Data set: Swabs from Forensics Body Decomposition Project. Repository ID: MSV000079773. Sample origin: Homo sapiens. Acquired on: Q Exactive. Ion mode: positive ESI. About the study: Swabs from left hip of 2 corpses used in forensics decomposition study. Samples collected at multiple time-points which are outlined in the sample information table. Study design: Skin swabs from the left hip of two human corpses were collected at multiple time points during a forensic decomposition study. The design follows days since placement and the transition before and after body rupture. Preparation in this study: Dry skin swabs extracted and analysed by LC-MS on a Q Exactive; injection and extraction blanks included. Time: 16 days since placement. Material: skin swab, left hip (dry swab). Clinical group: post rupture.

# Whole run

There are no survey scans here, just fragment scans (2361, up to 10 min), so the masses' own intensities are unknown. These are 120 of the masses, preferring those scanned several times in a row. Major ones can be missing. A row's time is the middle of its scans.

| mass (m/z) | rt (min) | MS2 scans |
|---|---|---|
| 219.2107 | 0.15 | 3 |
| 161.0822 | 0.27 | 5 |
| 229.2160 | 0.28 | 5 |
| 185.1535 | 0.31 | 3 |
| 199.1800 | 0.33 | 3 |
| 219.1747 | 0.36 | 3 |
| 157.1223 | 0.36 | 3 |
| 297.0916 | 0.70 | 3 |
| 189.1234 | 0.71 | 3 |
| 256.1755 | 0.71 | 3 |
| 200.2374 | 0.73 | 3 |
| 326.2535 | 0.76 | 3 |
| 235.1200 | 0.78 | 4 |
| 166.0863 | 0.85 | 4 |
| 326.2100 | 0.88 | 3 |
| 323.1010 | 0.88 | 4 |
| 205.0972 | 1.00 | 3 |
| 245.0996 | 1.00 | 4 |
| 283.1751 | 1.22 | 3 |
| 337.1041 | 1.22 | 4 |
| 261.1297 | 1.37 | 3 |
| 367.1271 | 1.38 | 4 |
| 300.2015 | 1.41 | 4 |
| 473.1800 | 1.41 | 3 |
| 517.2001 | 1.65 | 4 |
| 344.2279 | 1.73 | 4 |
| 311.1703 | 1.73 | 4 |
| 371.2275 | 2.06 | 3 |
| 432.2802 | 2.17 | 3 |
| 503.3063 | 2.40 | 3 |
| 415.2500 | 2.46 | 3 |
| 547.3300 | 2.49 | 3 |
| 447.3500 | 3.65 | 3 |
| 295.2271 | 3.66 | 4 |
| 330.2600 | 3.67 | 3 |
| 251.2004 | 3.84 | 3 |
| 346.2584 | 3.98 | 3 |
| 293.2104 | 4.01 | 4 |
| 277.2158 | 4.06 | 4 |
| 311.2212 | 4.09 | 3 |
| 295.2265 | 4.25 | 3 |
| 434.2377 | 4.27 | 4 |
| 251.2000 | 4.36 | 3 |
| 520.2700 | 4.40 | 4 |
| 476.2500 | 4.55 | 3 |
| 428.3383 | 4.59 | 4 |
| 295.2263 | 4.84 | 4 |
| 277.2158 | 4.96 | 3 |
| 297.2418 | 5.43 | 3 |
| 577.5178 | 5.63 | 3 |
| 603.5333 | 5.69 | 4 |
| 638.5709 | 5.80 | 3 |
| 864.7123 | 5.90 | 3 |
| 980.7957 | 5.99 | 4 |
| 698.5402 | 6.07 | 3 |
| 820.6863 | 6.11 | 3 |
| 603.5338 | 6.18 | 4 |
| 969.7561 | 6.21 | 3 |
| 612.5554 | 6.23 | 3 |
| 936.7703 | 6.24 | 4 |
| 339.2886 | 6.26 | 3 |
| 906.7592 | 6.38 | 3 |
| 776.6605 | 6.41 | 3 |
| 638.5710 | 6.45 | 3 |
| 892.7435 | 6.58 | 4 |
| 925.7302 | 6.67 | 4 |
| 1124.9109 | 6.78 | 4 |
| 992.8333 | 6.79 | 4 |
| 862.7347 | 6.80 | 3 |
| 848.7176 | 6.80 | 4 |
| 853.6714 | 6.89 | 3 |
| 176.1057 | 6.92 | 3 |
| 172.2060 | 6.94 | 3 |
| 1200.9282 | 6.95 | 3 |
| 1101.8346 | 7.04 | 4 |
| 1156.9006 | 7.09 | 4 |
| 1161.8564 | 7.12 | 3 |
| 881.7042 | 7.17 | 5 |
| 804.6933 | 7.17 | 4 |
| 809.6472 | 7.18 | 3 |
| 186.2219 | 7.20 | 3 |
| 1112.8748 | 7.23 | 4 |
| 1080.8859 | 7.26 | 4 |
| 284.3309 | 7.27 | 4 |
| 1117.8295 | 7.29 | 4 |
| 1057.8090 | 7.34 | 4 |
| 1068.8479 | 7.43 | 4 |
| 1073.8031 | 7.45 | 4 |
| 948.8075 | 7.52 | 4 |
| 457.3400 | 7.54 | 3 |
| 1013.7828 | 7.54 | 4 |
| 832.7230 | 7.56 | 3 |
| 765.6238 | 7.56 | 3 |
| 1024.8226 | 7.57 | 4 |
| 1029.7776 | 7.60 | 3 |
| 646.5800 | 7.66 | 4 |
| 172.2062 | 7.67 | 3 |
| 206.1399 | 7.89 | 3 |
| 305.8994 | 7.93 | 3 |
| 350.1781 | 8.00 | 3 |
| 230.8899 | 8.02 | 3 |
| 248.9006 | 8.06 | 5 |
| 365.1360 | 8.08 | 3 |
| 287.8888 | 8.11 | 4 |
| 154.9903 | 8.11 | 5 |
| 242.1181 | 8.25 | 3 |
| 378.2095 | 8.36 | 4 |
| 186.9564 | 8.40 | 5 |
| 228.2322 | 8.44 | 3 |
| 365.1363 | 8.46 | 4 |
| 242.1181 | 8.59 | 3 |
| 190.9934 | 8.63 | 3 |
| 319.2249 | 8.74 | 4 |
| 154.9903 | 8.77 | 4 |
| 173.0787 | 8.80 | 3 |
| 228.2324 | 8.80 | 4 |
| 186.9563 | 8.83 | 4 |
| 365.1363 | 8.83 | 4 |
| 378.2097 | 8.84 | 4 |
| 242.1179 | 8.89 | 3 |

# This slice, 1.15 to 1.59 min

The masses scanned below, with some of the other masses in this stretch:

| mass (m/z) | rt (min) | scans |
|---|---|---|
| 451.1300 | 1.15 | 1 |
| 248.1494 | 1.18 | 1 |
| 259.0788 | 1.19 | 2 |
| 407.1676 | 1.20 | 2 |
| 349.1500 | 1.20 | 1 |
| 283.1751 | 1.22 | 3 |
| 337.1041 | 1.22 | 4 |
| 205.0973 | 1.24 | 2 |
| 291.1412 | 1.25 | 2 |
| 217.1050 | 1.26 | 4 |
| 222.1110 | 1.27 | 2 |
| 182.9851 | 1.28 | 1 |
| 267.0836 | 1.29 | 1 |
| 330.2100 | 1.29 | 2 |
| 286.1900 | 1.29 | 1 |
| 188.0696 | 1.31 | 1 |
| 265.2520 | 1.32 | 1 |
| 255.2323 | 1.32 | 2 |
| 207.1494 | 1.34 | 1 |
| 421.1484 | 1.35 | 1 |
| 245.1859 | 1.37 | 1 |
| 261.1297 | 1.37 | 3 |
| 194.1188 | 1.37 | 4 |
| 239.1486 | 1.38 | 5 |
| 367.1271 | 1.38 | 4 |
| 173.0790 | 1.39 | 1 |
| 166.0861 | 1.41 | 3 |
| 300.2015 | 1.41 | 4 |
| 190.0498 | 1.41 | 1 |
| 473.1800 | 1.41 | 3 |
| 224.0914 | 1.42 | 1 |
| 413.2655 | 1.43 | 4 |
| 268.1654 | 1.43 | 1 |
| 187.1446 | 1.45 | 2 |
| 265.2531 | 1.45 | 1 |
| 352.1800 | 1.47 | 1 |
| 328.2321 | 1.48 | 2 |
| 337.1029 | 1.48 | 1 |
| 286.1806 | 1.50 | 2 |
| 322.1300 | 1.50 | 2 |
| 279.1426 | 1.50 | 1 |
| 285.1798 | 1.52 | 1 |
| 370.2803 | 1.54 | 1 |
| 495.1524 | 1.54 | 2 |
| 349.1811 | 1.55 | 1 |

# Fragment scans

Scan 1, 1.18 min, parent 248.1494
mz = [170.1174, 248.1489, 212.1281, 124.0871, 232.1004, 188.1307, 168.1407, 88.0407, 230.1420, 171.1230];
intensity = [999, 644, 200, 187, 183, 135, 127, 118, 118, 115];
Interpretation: Best ion formula, uncertain: C11H22NO5+. This spectrum alone may not be enough to confirm it.

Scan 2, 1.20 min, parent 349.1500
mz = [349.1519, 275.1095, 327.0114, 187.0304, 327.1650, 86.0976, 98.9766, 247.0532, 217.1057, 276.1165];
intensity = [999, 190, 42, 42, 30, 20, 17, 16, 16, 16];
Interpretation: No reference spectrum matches. Formula: undetermined.

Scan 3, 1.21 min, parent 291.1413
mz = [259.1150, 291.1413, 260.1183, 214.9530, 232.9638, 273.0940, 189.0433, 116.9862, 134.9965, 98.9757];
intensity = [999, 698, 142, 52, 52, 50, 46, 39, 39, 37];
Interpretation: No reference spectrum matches. Candidate ion formulas, none certain: C17H23O2S+, score 0.08. Precursor loses CH4O to 259.1150.

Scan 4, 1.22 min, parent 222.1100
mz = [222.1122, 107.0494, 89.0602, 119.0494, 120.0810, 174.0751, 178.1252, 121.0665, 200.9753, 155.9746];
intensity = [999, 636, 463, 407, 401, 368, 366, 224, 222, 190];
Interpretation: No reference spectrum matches. Formula: undetermined. By mass alone: 89.0602 C4H9O2+.

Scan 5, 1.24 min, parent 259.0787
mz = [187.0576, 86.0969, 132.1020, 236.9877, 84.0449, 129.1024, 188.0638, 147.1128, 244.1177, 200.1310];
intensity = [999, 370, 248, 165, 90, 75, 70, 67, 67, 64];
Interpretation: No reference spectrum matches. Formula: undetermined. By mass alone: 84.0449 C4H6NO+.

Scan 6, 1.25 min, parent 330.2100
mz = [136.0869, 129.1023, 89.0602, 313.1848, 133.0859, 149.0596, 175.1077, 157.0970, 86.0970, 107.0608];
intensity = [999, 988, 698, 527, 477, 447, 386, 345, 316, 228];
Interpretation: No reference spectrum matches. Formula: undetermined. Precursor loses NH3 to 313.1848. By mass alone: 107.0608 C6H7N2+, 89.0602 C4H9O2+, 86.0970 C5H12N+.

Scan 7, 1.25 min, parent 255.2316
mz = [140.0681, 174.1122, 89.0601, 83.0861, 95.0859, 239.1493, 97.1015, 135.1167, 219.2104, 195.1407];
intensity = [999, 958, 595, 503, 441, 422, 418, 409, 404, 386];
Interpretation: Ion formula C16H31O2+; adduct and structure open.

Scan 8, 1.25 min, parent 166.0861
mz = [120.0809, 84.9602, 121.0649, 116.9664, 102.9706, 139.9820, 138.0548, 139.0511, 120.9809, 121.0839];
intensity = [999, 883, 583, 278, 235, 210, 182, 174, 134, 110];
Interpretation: Likely Phenylalanine, NC(Cc1ccccc1)C(=O)O (C9H11NO2, [M+H]+). Some main peaks are unassigned, so the spectrum may be mixed.

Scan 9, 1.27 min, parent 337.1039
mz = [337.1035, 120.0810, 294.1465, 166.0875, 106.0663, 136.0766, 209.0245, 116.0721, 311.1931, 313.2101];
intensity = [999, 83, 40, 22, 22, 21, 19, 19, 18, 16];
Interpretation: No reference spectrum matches. Formula: undetermined. By mass alone: 166.0875 C9H12NO2+, 136.0766 C8H10NO+, 120.0810 C8H10N+, 106.0663 C7H8N+.

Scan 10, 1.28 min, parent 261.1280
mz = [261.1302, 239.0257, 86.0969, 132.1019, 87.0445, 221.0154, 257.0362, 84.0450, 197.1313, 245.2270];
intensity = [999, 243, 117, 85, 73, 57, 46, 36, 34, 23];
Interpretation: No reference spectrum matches. Formula: undetermined. By mass alone: 87.0445 C4H7O2+, 86.0969 C5H12N+, 84.0450 C4H6NO+.

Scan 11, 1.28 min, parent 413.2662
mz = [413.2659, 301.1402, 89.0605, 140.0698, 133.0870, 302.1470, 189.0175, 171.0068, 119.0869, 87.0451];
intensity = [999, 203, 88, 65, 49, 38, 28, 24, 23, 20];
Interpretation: [M+Na]+ of C24H38O4; a weak lead is Dioctyl Phthalate, CCCCCCCCOC(=O)c1ccccc1C(=O)OCCCCCCCC or something close to it.
Chance of each structure for C24H38O4 [M+Na]+:
  Dioctyl Phthalate, CCCCCCCCOC(=O)c1ccccc1C(=O)OCCCCCCCC: 32%
  dioctyl benzene-1,4-dicarboxylate, CCCCCCCCOC(=O)c1ccc(C(=O)OCCCCCCCC)cc1: 5%
  Bis(2-ethylhexyl) terephthalate, CCCCC(CC)COC(=O)c1ccc(C(=O)OCC(CC)CCCC)cc1: 5%
  not listed: 58%
Annotated peaks:
  m/z 413.2659 precursor
  m/z 301.1402 C16H22NaO4+
  m/z 87.0451 C4H7O2+

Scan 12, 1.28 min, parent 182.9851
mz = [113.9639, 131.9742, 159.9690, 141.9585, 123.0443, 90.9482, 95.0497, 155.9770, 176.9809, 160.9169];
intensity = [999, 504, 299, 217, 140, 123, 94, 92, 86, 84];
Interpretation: Reads as inorganic or metal-containing ion.

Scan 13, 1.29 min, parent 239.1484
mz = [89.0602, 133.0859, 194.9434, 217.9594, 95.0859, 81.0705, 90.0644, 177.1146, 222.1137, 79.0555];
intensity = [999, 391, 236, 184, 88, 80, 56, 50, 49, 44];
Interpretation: Likely pentaethylene glycol, OCCOCCOCCOCCOCCO (C10H22O6, [M+H]+). Likely class: Organooxygen compounds.
Chance of each structure for C10H22O6 [M+H]+:
  pentaethylene glycol, OCCOCCOCCOCCOCCO: 75%
  not listed: 25%
Annotated peaks:
  m/z 95.0859 C7H11+
  m/z 89.0602 C4H9O2+ (*CCOCCO)
  m/z 81.0705 C6H9+

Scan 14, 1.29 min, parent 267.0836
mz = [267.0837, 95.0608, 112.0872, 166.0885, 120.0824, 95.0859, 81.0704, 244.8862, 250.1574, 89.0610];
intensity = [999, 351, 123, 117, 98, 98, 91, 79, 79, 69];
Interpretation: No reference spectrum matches. Formula: undetermined. By mass alone: 95.0859 C7H11+, 81.0704 C6H9+.

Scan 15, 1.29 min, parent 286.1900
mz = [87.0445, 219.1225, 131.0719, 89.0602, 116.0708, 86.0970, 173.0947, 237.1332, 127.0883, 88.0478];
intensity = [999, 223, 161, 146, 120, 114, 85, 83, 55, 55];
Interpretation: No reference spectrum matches. Formula: undetermined. By mass alone: 86.0970 C5H12N+.

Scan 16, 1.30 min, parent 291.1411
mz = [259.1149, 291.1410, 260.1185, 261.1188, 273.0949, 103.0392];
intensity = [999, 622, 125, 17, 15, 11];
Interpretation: Best ion formula, uncertain: C11H24NaO7+.
Annotated peaks:
  m/z 291.1410 precursor
  m/z 259.1149 C10H20NaO6+ (CH4O lost)

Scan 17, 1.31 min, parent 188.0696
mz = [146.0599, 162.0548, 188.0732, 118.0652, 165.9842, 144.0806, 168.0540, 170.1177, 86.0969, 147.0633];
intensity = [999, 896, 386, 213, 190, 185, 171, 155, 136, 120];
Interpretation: Best ion formula, uncertain: C11H10NO2+.
Annotated peaks:
  m/z 188.0732 precursor
  m/z 162.0548 C9H8NO2+ (C2H2 lost)
  m/z 146.0599 C9H8NO+ (C2H2O lost)
  m/z 144.0806 C10H10N+ (CO2 lost)
  m/z 118.0652 C8H8N+ (C3H2O2 lost)

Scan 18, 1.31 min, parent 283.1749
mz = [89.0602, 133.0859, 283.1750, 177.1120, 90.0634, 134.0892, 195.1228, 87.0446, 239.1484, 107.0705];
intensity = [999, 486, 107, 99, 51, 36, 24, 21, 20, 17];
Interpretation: [M+H]+ of Hexaethylene glycol (C12H26O7); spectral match. OCCOCCOCCOCCOCCOCCO No standard was run, so an isomer is possible. Belongs to Organic oxygen compounds > Organooxygen compounds.
Annotated peaks:
  m/z 283.1750 precursor
  m/z 239.1484 C10H23O6+ (C2H4O lost)
  m/z 195.1228 C8H19O5+ (*OCCOCCOCCOCCO)
  m/z 177.1120 C8H17O4+ (*CCOCCOCCOCCO)
  m/z 89.0602 C4H9O2+ (*CCOCCO)
  m/z 87.0446 C4H7O2+

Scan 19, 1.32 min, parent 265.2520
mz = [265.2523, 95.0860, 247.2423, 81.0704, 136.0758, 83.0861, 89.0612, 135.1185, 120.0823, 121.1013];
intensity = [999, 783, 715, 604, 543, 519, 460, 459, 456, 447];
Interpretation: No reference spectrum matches. Formula: undetermined. Precursor loses H2O to 247.2423. By mass alone: 121.1013 C9H13+, 95.0860 C7H11+, 83.0861 C6H11+, 81.0704 C6H9+.

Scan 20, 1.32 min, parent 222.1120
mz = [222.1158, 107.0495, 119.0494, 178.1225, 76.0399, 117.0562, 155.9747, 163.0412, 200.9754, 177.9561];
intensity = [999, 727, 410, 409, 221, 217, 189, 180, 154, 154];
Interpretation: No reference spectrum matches. Candidate ion formulas, none certain: C12H16NO3+, score 0.51. If right, neutral C12H15NO3, [M+H]+. Assuming C12H16NO3+: assigned ions: 178.1225 C11H16NO+, 119.0494 C8H7O+, 107.0495 C7H7O+, 76.0399 C2H6NO2+. Precursor loses CO2 to 178.1225.

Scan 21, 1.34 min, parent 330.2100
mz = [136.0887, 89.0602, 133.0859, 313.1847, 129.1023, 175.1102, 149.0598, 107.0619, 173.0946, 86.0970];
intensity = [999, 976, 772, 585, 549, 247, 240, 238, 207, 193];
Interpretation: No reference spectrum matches. Formula: undetermined. Precursor loses NH3 to 313.1847. By mass alone: 89.0602 C4H9O2+, 86.0970 C5H12N+.

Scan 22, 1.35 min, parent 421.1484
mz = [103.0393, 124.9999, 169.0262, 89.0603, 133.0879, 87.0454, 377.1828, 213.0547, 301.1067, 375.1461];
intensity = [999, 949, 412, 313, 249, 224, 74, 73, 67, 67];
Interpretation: Ion C14H30O12P+, likely [M+H]+ of C14H29O12P; structure open. Likely class: Organic phosphoric acids and derivatives.
Chance of each structure for C14H29O12P [M+H]+:
  O=C(O)COCCOCCOCCOCCOCCOCCOP(=O)(O)O (in silico): 19%
  not listed: 81%
Annotated peaks:
  m/z 301.1067 C10H22O8P+
  m/z 213.0547 C13H9O3+
  m/z 169.0262 C4H10O5P+
  m/z 124.9999 C2H6O4P+
  m/z 103.0393 C4H7O3+
  m/z 89.0603 C4H9O2+

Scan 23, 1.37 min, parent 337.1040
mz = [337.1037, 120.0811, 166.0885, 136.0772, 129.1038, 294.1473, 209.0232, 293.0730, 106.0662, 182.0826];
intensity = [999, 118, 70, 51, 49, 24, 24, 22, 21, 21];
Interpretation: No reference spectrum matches. Formula: undetermined. By mass alone: 120.0811 C8H10N+, 106.0662 C7H8N+.

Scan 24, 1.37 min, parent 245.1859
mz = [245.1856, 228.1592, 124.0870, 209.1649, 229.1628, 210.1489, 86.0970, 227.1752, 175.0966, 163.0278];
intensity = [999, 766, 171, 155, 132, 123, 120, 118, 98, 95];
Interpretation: Ion C12H25N2O3+, likely [M+H]+ of C12H24N2O3; structure open. Likely class: Fatty Acyls.
Chance of each structure for C12H24N2O3 [M+H]+:
  NCCCCNC(=O)CCCCCCC(=O)O (in silico): 15%
  N-(6-aminohexanoyl)-6-aminohexanoic acid, NCCCCCC(=O)NCCCCCC(=O)O: 4%
  not listed: 81%
Annotated peaks:
  m/z 245.1856 precursor
  m/z 228.1592 C12H22NO3+ (NH3 lost)
  m/z 227.1752 C12H23N2O2+ (H2O lost)
  m/z 210.1489 C12H20NO2+ (H2O + NH3 lost)
  m/z 209.1649 C12H21N2O+ (2 H2O lost)
  m/z 86.0970 C5H12N+

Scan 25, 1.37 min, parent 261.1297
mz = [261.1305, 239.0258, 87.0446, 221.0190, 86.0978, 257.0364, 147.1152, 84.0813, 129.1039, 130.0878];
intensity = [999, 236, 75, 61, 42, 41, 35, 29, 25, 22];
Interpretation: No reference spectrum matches. Formula: undetermined.

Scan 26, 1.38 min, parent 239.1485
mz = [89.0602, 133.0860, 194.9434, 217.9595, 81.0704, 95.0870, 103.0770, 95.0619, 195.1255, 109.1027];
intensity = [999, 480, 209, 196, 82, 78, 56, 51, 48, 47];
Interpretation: Likely pentaethylene glycol, OCCOCCOCCOCCOCCO (C10H22O6, [M+H]+). Likely class: Organooxygen compounds.
Chance of each structure for C10H22O6 [M+H]+:
  pentaethylene glycol, OCCOCCOCCOCCOCCO: 75%
  not listed: 25%
Annotated peaks:
  m/z 89.0602 C4H9O2+ (*CCOCCO)
  m/z 81.0704 C6H9+

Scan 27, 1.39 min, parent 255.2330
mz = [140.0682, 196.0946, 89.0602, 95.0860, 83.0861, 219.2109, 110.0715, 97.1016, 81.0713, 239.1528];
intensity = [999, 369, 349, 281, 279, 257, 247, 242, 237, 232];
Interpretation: Best ion formula, uncertain: C16H31O2+. This scan alone may not settle the call. Some main peaks are unassigned, so the spectrum may be mixed.

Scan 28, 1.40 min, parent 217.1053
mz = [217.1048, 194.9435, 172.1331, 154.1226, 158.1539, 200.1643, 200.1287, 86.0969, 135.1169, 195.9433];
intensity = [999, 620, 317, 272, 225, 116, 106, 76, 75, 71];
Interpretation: Reads as inorganic or metal-containing ion. This scan alone may not settle the call.

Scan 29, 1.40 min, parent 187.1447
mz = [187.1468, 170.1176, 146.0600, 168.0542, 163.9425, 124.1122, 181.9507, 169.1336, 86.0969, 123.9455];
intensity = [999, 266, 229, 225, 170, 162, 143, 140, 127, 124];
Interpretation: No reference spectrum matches. Formula: undetermined. Precursor loses NH3 to 170.1176, H2O to 169.1336. By mass alone: 124.1122 C8H14N+, 86.0969 C5H12N+.

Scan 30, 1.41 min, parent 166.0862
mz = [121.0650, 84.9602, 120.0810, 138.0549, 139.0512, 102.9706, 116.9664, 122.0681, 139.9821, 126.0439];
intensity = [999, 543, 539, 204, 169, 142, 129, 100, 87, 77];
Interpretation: Ion C9H12NO2+, likely [M+H]+ of C9H11NO2; structure open.
Chance of each structure for C9H11NO2 [M+H]+:
  Phenylalanine, NC(Cc1ccccc1)C(=O)O: 27%
  N-Formyltyramine, O=CNCCc1ccc(O)cc1: 3%
  not listed: 70%
Annotated peaks:
  m/z 138.0549 C7H8NO2+ (C2H4 lost)
  m/z 121.0650 C8H9O+ (CH3NO lost)
  m/z 120.0810 C8H10N+ (CH2O2 lost)

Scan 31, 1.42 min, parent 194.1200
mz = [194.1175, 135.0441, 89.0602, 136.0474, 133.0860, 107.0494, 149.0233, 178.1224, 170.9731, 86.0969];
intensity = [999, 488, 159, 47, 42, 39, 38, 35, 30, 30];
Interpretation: Ion formula C11H16NO2+; adduct and structure open.
Annotated peaks:
  m/z 194.1175 precursor
  m/z 135.0441 C8H7O2+ (C3H9N lost)
  m/z 107.0494 C7H7O+ (C4H9NO lost)
  m/z 86.0969 C5H12N+

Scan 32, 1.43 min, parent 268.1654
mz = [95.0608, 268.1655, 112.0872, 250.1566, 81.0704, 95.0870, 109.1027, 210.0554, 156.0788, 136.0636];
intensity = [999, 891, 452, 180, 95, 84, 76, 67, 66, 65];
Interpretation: Ion C13H22N3O3+, likely [M+H]+ of C13H21N3O3; structure open. Likely class: Fatty Acyls.
Chance of each structure for C13H21N3O3 [M+H]+:
  O=C(O)CCCCCCC(=O)NCCc1cnc[nH]1 (in silico): 11%
  not listed: 89%
Annotated peaks:
  m/z 268.1655 precursor
  m/z 250.1566 C13H20N3O2+ (H2O lost)
  m/z 112.0872 C5H10N3+
  m/z 95.0608 C5H7N2+
  m/z 81.0704 C6H9+

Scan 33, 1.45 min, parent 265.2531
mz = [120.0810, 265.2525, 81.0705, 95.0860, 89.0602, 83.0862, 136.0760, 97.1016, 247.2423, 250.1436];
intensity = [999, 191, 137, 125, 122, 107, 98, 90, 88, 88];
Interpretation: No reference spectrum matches. Formula: undetermined. By mass alone: 97.1016 C7H13+, 95.0860 C7H11+, 83.0862 C6H11+, 81.0705 C6H9+.

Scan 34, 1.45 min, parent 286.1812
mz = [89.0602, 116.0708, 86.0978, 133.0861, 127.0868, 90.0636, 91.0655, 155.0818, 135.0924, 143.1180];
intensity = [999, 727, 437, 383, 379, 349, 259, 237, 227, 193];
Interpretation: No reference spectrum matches. Formula: undetermined. By mass alone: 116.0708 C5H10NO2+, 89.0602 C4H9O2+.

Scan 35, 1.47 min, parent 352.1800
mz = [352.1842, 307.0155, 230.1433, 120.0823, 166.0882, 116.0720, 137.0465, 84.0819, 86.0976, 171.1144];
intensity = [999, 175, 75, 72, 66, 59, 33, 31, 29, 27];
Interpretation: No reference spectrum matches. Formula: undetermined.

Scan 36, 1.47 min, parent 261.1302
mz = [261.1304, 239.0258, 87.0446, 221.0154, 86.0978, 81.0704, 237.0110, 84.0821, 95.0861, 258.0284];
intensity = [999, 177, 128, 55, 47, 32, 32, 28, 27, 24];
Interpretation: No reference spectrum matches. Formula: undetermined. By mass alone: 95.0861 C7H11+, 81.0704 C6H9+.

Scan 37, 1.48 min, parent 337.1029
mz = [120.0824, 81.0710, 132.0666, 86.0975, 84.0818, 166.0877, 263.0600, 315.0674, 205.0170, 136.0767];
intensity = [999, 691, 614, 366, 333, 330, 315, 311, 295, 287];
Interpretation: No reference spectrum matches. Formula: undetermined. By mass alone: 136.0767 C8H10NO+, 132.0666 C5H10NO3+, 86.0975 C5H12N+, 84.0818 C5H10N+.

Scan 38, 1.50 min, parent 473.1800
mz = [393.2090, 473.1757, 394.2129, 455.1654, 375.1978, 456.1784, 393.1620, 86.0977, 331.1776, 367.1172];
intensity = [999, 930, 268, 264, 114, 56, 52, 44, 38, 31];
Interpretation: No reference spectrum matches. Candidate ion formulas, none certain: C23H31ClN2NaO5+, score 0.12.

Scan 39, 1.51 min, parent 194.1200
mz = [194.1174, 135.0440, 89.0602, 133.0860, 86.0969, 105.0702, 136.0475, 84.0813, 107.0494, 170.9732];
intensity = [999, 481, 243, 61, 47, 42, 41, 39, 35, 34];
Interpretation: Ion formula C11H16NO2+; adduct and structure open.
Annotated peaks:
  m/z 194.1174 precursor
  m/z 135.0440 C8H7O2+ (C3H9N lost)
  m/z 107.0494 C7H7O+ (C4H9NO lost)
  m/z 105.0702 C8H9+ (C3H7NO2 lost)
  m/z 86.0969 C5H12N+
  m/z 84.0813 C5H10N+

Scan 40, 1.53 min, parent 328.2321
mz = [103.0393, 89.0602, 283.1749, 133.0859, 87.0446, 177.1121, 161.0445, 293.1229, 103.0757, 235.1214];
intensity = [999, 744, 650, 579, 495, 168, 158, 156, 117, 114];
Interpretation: Ion C14H34NO7+, likely [M+NH4]+ of C14H30O7; structure open. Likely class: Organooxygen compounds. This scan alone may not settle the call.
Chance of each structure for C14H30O7 [M+NH4]+:
  CCOCCOCCOCCOCCOCCOCCO: 25%
  not listed: 75%
Annotated peaks:
  m/z 283.1749 C12H27O7+ (C2H7N lost)
  m/z 177.1121 C8H17O4+
  m/z 161.0445 C6H9O5+
  m/z 103.0757 C5H11O2+
  m/z 103.0393 C4H7O3+
  m/z 89.0602 C4H9O2+
  m/z 87.0446 C4H7O2+

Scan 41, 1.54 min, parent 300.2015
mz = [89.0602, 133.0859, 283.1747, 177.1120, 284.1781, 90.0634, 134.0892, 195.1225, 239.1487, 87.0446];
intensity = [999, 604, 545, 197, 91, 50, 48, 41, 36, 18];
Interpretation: Hexaethylene glycol, OCCOCCOCCOCCOCCOCCO; C12H26O7, [M+NH4]+. No standard was run. Likely class: Organooxygen compounds.
Chance of each structure for C12H26O7 [M+NH4]+:
  Hexaethylene glycol, OCCOCCOCCOCCOCCOCCO: 94%
  not listed: 6%
Annotated peaks:
  m/z 283.1747 C12H27O7+ (NH3 lost)
  m/z 195.1225 C8H19O5+ (*OCCOCCOCCOCCO)
  m/z 89.0602 C4H9O2+ (*CCOCCO)

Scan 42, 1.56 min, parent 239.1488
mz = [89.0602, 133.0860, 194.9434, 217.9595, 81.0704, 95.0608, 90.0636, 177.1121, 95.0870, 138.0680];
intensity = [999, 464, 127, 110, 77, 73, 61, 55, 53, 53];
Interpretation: Likely pentaethylene glycol, OCCOCCOCCOCCOCCO (C10H22O6, [M+H]+). Likely class: Organooxygen compounds.
Chance of each structure for C10H22O6 [M+H]+:
  pentaethylene glycol, OCCOCCOCCOCCOCCO: 75%
  not listed: 25%
Annotated peaks:
  m/z 177.1121 C8H17O4+ (*CCOCCOCCOCCO)
  m/z 89.0602 C4H9O2+ (*CCOCCO)
  m/z 81.0704 C6H9+

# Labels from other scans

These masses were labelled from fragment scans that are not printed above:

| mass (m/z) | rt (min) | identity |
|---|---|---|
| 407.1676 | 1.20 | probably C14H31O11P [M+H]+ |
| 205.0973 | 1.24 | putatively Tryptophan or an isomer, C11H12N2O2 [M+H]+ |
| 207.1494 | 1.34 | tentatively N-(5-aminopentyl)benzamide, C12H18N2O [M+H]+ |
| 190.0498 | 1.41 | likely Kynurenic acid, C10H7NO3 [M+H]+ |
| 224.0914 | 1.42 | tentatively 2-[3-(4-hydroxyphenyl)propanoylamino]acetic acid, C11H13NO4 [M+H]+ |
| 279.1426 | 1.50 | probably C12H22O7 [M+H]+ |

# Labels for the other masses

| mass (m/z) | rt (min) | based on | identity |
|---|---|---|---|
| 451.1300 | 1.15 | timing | probably [M+2Na-H]+ of the molecule that gives 407.1676 (C14H31O11P) |
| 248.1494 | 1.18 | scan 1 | tentatively C11H22NO5+ |
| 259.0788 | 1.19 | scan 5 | unknown |
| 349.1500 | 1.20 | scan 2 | unknown |
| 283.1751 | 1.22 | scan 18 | putatively Hexaethylene glycol, C12H26O7 [M+H]+, usually a lab contaminant |
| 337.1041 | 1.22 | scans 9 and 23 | unknown |
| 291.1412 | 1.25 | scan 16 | tentatively C11H24NaO7+ |
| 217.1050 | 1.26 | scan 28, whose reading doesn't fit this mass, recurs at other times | unknown (perhaps background, or a peak's tail) |
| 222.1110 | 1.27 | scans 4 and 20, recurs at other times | unknown (perhaps background, or a peak's tail) |
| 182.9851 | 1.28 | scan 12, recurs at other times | probably an inorganic or metal-containing ion (perhaps background, or a peak's tail) |
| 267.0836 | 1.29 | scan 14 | unknown |
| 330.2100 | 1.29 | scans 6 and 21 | unknown |
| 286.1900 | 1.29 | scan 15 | unknown |
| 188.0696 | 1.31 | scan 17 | tentatively C11H10NO2+ |
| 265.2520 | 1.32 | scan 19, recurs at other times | unknown (perhaps background, or a peak's tail) |
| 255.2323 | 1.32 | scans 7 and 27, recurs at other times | probably C16H31O2+ (perhaps background, or a peak's tail) |
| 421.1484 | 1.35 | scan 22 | probably C14H29O12P [M+H]+ |
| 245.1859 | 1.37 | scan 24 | probably C12H24N2O3 [M+H]+ |
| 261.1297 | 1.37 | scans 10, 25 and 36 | unknown |
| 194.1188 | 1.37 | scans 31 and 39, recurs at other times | C11H16NO2+ (perhaps background, or a peak's tail) |
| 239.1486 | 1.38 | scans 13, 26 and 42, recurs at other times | likely pentaethylene glycol, C10H22O6 [M+H]+, usually a lab contaminant (perhaps background, or a peak's tail) |
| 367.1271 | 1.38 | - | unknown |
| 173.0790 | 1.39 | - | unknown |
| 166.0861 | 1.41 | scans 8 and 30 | likely Phenylalanine, C9H11NO2 [M+H]+ (the spectrum may be mixed) |
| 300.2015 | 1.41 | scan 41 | Hexaethylene glycol, C12H26O7 [M+NH4]+, usually a lab contaminant |
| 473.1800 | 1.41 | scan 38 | unknown |
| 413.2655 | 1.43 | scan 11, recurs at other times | tentatively Dioctyl Phthalate or an isomer, C24H38O4 [M+Na]+, usually a lab contaminant (perhaps background, or a peak's tail) |
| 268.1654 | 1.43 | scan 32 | probably C13H21N3O3 [M+H]+ |
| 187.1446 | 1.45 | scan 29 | unknown |
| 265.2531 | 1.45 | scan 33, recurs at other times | unknown (perhaps background, or a peak's tail) |
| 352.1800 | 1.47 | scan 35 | unknown |
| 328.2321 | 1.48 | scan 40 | probably C14H30O7 [M+NH4]+ |
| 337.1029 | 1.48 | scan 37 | unknown |
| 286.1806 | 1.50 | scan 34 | unknown |
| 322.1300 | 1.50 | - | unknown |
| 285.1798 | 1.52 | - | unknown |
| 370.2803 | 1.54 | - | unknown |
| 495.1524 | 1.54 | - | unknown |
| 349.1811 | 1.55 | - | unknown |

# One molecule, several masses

- At 1.20 min, 2 masses probably come from one molecule, C14H31O11P: 407.1676 [M+H]+ and 451.1300 [M+2Na-H]+.